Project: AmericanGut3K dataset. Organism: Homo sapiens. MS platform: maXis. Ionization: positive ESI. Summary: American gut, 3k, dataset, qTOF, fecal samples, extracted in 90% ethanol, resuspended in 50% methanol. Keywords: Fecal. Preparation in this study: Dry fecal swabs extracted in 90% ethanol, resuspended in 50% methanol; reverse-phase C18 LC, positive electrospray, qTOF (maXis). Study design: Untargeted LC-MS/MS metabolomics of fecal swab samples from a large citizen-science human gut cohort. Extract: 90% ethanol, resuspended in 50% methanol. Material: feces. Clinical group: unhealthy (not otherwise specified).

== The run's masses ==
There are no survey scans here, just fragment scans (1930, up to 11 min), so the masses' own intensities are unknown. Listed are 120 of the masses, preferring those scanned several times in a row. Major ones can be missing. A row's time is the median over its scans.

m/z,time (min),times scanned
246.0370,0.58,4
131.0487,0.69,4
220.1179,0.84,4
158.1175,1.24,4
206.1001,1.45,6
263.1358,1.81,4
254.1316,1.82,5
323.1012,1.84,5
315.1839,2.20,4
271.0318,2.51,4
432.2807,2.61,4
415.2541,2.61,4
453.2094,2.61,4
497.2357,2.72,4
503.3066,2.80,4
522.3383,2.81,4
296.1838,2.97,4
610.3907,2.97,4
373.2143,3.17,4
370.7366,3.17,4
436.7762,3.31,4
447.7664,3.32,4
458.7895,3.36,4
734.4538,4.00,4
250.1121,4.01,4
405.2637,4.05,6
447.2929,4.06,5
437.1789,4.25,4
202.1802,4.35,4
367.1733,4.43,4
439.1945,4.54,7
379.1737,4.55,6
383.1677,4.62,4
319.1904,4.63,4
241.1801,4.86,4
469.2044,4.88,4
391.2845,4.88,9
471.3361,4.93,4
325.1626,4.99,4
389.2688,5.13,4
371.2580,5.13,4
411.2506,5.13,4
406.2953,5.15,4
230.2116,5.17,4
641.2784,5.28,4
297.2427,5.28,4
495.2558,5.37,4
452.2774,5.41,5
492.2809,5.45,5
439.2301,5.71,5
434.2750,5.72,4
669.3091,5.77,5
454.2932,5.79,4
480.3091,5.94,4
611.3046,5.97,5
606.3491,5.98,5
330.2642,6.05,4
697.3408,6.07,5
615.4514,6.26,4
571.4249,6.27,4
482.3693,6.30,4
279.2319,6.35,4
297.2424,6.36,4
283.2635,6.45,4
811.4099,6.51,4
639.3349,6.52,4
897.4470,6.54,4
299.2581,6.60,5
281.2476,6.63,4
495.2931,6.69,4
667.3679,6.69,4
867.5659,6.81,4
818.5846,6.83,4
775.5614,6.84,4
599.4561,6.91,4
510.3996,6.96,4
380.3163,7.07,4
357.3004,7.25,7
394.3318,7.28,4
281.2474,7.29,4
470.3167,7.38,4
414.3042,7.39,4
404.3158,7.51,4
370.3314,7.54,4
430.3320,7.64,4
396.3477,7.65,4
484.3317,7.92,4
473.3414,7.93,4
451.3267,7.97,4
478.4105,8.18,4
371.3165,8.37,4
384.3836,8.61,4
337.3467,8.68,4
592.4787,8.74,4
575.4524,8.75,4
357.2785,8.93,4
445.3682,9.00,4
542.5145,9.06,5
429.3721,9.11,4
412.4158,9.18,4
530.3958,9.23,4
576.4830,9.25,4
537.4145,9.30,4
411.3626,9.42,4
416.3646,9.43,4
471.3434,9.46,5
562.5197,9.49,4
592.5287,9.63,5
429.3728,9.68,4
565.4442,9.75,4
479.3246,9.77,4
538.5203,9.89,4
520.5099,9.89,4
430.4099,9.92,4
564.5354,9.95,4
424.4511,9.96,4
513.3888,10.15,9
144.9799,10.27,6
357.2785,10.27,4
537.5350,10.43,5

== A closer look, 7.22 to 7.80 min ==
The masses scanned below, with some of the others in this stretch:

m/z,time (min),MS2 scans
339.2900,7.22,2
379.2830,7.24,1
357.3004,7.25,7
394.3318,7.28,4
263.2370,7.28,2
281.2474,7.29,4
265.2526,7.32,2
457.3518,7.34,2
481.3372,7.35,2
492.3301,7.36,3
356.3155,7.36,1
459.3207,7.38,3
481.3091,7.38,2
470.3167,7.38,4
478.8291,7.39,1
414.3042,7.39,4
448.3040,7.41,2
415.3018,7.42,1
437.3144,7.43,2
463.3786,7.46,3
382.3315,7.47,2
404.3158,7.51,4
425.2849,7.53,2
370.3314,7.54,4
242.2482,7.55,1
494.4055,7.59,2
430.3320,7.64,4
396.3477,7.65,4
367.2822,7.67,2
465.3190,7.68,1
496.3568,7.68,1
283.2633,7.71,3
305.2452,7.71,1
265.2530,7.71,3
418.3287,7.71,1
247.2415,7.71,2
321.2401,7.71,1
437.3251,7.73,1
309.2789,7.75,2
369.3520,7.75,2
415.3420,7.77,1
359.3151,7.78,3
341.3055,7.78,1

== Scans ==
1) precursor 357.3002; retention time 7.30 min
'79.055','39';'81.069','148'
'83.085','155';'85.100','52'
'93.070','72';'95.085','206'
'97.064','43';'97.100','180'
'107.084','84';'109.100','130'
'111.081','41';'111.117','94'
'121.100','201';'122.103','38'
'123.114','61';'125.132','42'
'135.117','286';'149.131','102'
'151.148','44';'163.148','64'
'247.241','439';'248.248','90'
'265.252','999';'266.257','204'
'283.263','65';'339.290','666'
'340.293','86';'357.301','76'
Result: [M+H]+ of MG 18:1, C21H40O4; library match, given at the level the spectrum supports. (monoacylglycerol).
Fragment ions:
m/z 79.055 C6H7+
m/z 81.069 C6H9+
m/z 83.085 C6H11+
m/z 93.070 C7H9+
m/z 95.085 C7H11+
m/z 97.064 C6H9O+
m/z 97.100 C7H13+
m/z 109.100 C8H13+
m/z 111.081 C7H11O+
m/z 111.117 C8H15+
m/z 121.100 C9H13+
m/z 125.132 C9H17+
m/z 135.117 C10H15+
m/z 151.148 C11H19+
m/z 163.148 C12H19+
m/z 247.241 C18H31+
m/z 265.252 C18H33O+ (C3H8O3 lost)
m/z 283.263 C18H35O2+ (C3H6O2 lost)
m/z 339.290 C21H39O3+ (H2O lost)
m/z 357.301 C21H41O4+ (precursor)

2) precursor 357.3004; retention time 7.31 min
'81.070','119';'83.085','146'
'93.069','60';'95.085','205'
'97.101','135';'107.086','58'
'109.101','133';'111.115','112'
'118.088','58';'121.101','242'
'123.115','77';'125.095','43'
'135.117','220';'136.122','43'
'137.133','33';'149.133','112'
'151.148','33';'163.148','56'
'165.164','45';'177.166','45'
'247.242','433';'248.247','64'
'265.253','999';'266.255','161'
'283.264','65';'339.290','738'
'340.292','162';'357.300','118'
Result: Lipid MG 18:1 (C21H40O4, [M+H]+), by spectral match. (monoacylglycerol).
Fragment ions:
m/z 81.070 C6H9+
m/z 83.085 C6H11+
m/z 93.069 C7H9+
m/z 95.085 C7H11+
m/z 97.101 C7H13+
m/z 107.086 C8H11+
m/z 109.101 C8H13+
m/z 121.101 C9H13+
m/z 125.095 C8H13O+
m/z 135.117 C10H15+
m/z 149.133 C11H17+
m/z 151.148 C11H19+
m/z 163.148 C12H19+
m/z 165.164 C12H21+
m/z 247.242 C18H31+
m/z 265.253 C18H33O+ (C3H8O3 lost)
m/z 339.290 C21H39O3+ (H2O lost)
m/z 357.300 C21H41O4+ (precursor)

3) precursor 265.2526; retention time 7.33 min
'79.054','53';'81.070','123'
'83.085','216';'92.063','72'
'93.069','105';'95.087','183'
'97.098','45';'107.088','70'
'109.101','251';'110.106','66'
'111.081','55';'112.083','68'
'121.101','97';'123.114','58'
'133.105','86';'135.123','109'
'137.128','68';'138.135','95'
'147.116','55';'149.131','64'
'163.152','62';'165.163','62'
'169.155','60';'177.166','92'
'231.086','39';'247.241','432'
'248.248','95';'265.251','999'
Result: The ion is C18H33O+. Estimated probability 1.00.
Fragment ions:
m/z 79.054 C6H7+
m/z 81.070 C6H9+
m/z 83.085 C6H11+
m/z 92.063 C7H8+•
m/z 93.069 C7H9+
m/z 109.101 C8H13+
m/z 111.081 C7H11O+
m/z 121.101 C9H13+
m/z 165.163 C12H21+
m/z 247.241 C18H31+ (H2O lost)
m/z 265.251 C18H33O+ (precursor)

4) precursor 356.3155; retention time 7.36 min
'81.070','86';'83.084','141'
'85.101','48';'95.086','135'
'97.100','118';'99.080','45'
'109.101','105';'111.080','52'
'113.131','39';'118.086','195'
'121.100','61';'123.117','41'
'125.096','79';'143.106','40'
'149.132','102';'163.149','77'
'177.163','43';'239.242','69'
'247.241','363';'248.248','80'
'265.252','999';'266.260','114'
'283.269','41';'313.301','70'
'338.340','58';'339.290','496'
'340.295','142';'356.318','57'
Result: The ion is C21H42NO3+. Estimated probability 0.99.
Fragment ions:
m/z 81.070 C6H9+
m/z 85.101 C6H13+
m/z 95.086 C7H11+
m/z 97.100 C7H13+
m/z 99.080 C6H11O+
m/z 109.101 C8H13+
m/z 111.080 C7H11O+
m/z 121.100 C9H13+
m/z 123.117 C9H15+
m/z 125.096 C8H13O+
m/z 143.106 C8H15O2+
m/z 149.132 C11H17+
m/z 177.163 C13H21+
m/z 247.241 C18H31+
m/z 265.252 C18H33O+ (C3H9NO2 lost)
m/z 339.290 C21H39O3+ (NH3 lost)
m/z 356.318 C21H42NO3+ (precursor)

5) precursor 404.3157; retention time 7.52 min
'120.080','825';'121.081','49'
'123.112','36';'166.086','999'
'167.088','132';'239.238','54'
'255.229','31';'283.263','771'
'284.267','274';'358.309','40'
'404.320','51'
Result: Level 3: C25H41NO3 | [M+H]+ | Phe-C16:0 or isomer | CCCCCCCCCCCCCCCC(=O)NC(Cc1ccccc1)C(=O)O The spectrum does not place double bonds or branches.
Fragment ions:
m/z 120.080 C8H10N+
m/z 166.086 C9H12NO2+
m/z 283.263 C18H35O2+
m/z 358.309 C24H40NO+ (CH2O2 lost)
m/z 404.320 C25H42NO3+ (precursor)

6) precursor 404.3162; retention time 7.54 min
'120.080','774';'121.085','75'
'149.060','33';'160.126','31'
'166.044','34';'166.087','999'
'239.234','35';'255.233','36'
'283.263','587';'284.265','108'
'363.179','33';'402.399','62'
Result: Formula C25H41NO3, ion [M+H]+. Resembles Phe-C16:0 (c1ccccc1CC(NC(=O)CCCCCCCCCCCCCCC)C(=O)O) but not peak for peak; possibly an isomer. The spectrum does not place double bonds or branches.
Fragment ions:
m/z 120.080 C8H10N+
m/z 149.060 C9H9O2+
m/z 166.087 C9H12NO2+
m/z 283.263 C18H35O2+

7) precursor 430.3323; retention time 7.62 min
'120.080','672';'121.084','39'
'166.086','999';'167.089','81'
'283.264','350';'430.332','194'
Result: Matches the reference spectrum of FA 18:1 amide of phenylalanine: C27H43NO3, ion [M+H]+.
Fragment ions:
m/z 120.080 C8H10N+
m/z 166.086 C9H12NO2+
m/z 430.332 C27H44NO3+ (precursor)

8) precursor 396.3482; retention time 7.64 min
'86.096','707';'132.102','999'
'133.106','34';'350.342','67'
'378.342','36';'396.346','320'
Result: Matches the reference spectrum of FA 18:1 amide of leucine: C24H45NO3, ion [M+H]+. The chain is known only by its carbons and double bonds.
Fragment ions:
m/z 86.096 C5H12N+
m/z 132.102 C6H14NO2+
m/z 350.342 C23H44NO+ (CH2O2 lost)
m/z 396.346 C24H46NO3+ (precursor)

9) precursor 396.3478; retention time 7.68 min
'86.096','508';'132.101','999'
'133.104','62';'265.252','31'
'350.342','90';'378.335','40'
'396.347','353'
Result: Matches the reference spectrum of FA 18:1 amide of leucine: C24H45NO3, ion [M+H]+. Compound class: N-acyl amide.
Fragment ions:
m/z 86.096 C5H12N+
m/z 132.101 C6H14NO2+
m/z 350.342 C23H44NO+ (CH2O2 lost)
m/z 378.335 C24H44NO2+ (H2O lost)
m/z 396.347 C24H46NO3+ (precursor)

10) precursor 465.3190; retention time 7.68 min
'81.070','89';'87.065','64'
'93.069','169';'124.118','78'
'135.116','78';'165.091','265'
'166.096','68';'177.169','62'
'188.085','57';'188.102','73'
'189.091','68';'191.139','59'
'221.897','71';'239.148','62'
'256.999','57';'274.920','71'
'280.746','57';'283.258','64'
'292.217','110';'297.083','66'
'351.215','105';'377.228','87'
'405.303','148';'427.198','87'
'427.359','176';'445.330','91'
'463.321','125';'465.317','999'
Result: Best ion formula, uncertain: C25H46NaO6+. A better scan would help confirm this.

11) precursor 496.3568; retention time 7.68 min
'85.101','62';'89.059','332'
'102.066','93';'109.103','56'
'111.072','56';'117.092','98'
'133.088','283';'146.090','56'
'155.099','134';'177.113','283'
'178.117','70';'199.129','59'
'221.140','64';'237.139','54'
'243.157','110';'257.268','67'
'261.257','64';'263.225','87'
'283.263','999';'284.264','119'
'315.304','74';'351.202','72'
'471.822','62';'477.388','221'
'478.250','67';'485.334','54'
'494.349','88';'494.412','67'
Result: By mass alone: 102.066 C3H8N3O+, 89.059 C4H9O2+, 85.101 C6H13+.

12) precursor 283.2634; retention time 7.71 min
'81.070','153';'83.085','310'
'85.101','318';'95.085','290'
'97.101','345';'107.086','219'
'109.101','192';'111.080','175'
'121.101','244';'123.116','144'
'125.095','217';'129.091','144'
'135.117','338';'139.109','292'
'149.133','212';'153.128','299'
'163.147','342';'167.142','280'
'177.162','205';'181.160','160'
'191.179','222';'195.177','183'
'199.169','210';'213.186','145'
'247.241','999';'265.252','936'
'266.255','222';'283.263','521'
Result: The ion is C18H35O2+. Estimated probability 1.00.
Fragment ions:
m/z 81.070 C6H9+
m/z 83.085 C6H11+
m/z 85.101 C6H13+
m/z 95.085 C7H11+
m/z 97.101 C7H13+
m/z 107.086 C8H11+
m/z 109.101 C8H13+
m/z 111.080 C7H11O+
m/z 121.101 C9H13+
m/z 123.116 C9H15+
m/z 125.095 C8H13O+
m/z 129.091 C7H13O2+
m/z 135.117 C10H15+
m/z 167.142 C11H19O+
m/z 199.169 C12H23O2+ (C6H12 lost)
m/z 247.241 C18H31+ (2 H2O lost)
m/z 265.252 C18H33O+ (H2O lost)
m/z 283.263 C18H35O2+ (precursor)

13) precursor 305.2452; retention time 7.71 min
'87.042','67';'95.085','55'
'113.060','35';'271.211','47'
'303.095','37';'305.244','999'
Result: The ion is C18H34NaO2+. This ion alone may not settle the call.

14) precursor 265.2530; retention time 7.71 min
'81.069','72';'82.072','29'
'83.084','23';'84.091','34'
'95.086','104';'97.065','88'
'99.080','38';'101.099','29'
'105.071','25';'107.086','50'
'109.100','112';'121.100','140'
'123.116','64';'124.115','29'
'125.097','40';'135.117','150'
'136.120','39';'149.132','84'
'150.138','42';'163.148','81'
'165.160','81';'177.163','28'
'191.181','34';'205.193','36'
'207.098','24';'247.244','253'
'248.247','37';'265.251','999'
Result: The ion is C18H33O+. Estimated probability 0.99.
Fragment ions:
m/z 81.069 C6H9+
m/z 95.086 C7H11+
m/z 97.065 C6H9O+
m/z 99.080 C6H11O+
m/z 107.086 C8H11+
m/z 109.100 C8H13+
m/z 121.100 C9H13+
m/z 123.116 C9H15+
m/z 125.097 C8H13O+
m/z 135.117 C10H15+
m/z 149.132 C11H17+
m/z 163.148 C12H19+
m/z 177.163 C13H21+ (C5H12O lost)
m/z 265.251 C18H33O+ (precursor)

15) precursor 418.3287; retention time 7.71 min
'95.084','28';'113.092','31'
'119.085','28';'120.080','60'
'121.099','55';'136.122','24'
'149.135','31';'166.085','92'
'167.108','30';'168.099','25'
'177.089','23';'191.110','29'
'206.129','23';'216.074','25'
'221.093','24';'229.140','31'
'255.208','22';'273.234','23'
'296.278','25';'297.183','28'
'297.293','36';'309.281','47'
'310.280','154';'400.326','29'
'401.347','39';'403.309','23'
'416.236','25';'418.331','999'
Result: Appears at about the same time as scan 8, and together they fit one molecule, C24H45NO3, as [M+H]+ there and [M+Na]+ here. That would make the ion C24H45NNaO3+.

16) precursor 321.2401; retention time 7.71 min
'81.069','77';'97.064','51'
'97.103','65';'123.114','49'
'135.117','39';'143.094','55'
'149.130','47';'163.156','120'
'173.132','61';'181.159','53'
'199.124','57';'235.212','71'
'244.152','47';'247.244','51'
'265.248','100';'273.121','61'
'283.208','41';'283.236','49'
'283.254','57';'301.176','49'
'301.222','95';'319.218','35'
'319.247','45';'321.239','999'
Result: The ion is C18H34NaO3+. This ion alone may not settle the call.

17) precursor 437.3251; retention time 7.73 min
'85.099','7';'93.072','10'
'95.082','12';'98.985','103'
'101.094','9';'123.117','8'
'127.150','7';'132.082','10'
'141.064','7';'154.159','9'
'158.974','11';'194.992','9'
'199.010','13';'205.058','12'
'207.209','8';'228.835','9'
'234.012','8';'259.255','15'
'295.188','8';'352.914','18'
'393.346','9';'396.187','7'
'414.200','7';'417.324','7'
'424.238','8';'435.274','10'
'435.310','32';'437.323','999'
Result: By mass alone: 154.159 C10H20N+, 123.117 C9H15+.

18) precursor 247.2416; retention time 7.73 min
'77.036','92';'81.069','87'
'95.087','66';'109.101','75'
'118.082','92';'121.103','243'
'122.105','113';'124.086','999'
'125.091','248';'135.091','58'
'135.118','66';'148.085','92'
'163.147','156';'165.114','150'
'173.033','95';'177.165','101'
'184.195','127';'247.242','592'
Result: Best ion formula, uncertain: C18H31+. A better scan would help confirm this. Much of the strong signal is not assigned to this ion.

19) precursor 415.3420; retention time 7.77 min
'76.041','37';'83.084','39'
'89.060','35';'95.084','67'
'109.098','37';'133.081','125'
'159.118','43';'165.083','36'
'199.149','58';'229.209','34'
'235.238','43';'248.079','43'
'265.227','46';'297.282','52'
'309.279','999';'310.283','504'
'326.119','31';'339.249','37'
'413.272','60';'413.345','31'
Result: [M+H]+ of C24H46O5; a weak lead is 2-[2-(2-hydroxyethoxy)ethoxy]ethyl (Z)-octadec-9-enoate, CCCCCCCCC=CCCCCCCCC(=O)OCCOCCOCCO or something close to it. Estimated probability 0.55. Class: Fatty Acyls. A better scan would help confirm this.
Fragment ions:
m/z 95.084 C7H11+
m/z 199.149 C15H19+
m/z 309.279 C20H37O2+

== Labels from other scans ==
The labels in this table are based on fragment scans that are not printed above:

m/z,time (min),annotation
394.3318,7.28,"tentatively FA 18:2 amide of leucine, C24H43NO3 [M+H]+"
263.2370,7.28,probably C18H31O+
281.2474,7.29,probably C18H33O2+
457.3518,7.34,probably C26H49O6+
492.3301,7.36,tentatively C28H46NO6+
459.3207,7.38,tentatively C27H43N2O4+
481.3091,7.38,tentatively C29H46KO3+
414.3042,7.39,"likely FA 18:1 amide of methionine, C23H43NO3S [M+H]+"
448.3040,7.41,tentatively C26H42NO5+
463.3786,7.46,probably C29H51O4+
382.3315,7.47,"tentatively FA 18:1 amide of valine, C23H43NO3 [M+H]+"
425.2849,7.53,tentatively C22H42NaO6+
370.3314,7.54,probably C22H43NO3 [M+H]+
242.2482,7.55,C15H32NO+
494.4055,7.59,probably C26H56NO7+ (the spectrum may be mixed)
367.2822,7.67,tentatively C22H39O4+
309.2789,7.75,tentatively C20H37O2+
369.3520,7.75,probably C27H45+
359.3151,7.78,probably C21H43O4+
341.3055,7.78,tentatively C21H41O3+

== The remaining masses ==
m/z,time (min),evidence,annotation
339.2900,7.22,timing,probably [M+H-H2O]+ of the molecule that gives 357.3004 (putatively MG 18:1)
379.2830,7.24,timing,probably [M+Na]+ of the molecule that gives 357.3004 (putatively MG 18:1)
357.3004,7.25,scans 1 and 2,"putatively MG 18:1, C21H40O4 [M+H]+"
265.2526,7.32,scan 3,C18H33O+
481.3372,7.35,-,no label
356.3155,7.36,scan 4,C21H42NO3+
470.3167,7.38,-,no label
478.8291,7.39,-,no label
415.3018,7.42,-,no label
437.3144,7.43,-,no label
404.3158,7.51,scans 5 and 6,"tentatively Phe-C16:0 or an isomer, C25H41NO3 [M+H]+"
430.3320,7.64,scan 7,"putatively FA 18:1 amide of phenylalanine, C27H43NO3 [M+H]+"
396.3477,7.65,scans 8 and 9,"putatively FA 18:1 amide of leucine, C24H45NO3 [M+H]+"
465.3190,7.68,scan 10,tentatively C25H46NaO6+
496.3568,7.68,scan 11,no label
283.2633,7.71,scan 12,C18H35O2+
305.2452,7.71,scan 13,probably C18H34NaO2+
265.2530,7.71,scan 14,C18H33O+
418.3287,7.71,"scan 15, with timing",probably [M+Na]+ of the molecule that gives 396.3477 (putatively FA 18:1 amide of leucine)
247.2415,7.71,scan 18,tentatively C18H31+ (the spectrum may be mixed)
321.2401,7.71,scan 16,probably C18H34NaO3+
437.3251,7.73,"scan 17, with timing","probably [M+Na]+ of the molecule that gives 415.3420 (C24H46O5), usually a lab contaminant"
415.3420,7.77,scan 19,"tentatively 2-[2-(2-hydroxyethoxy)ethoxy]ethyl (Z)-octadec-9-enoate or an isomer, C24H46O5 [M+H]+, usually a lab contaminant"

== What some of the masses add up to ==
- At 7.25 min, 3 masses probably come from one molecule, putatively MG 18:1 (C21H40O4): 357.3004 [M+H]+, 379.2830 [M+Na]+ and 339.2900 [M+H-H2O]+.
- At 7.65 min, 2 masses probably come from one molecule, putatively FA 18:1 amide of leucine (C24H45NO3): 396.3477 [M+H]+ and 418.3287 [M+Na]+.
- At 7.77 min, 2 masses probably come from one molecule, tentatively 2-[2-(2-hydroxyethoxy)ethoxy]ethyl (Z)-octadec-9-enoate or an isomer (C24H46O5), usually a lab contaminant: 415.3420 [M+H]+ and 437.3251 [M+Na]+.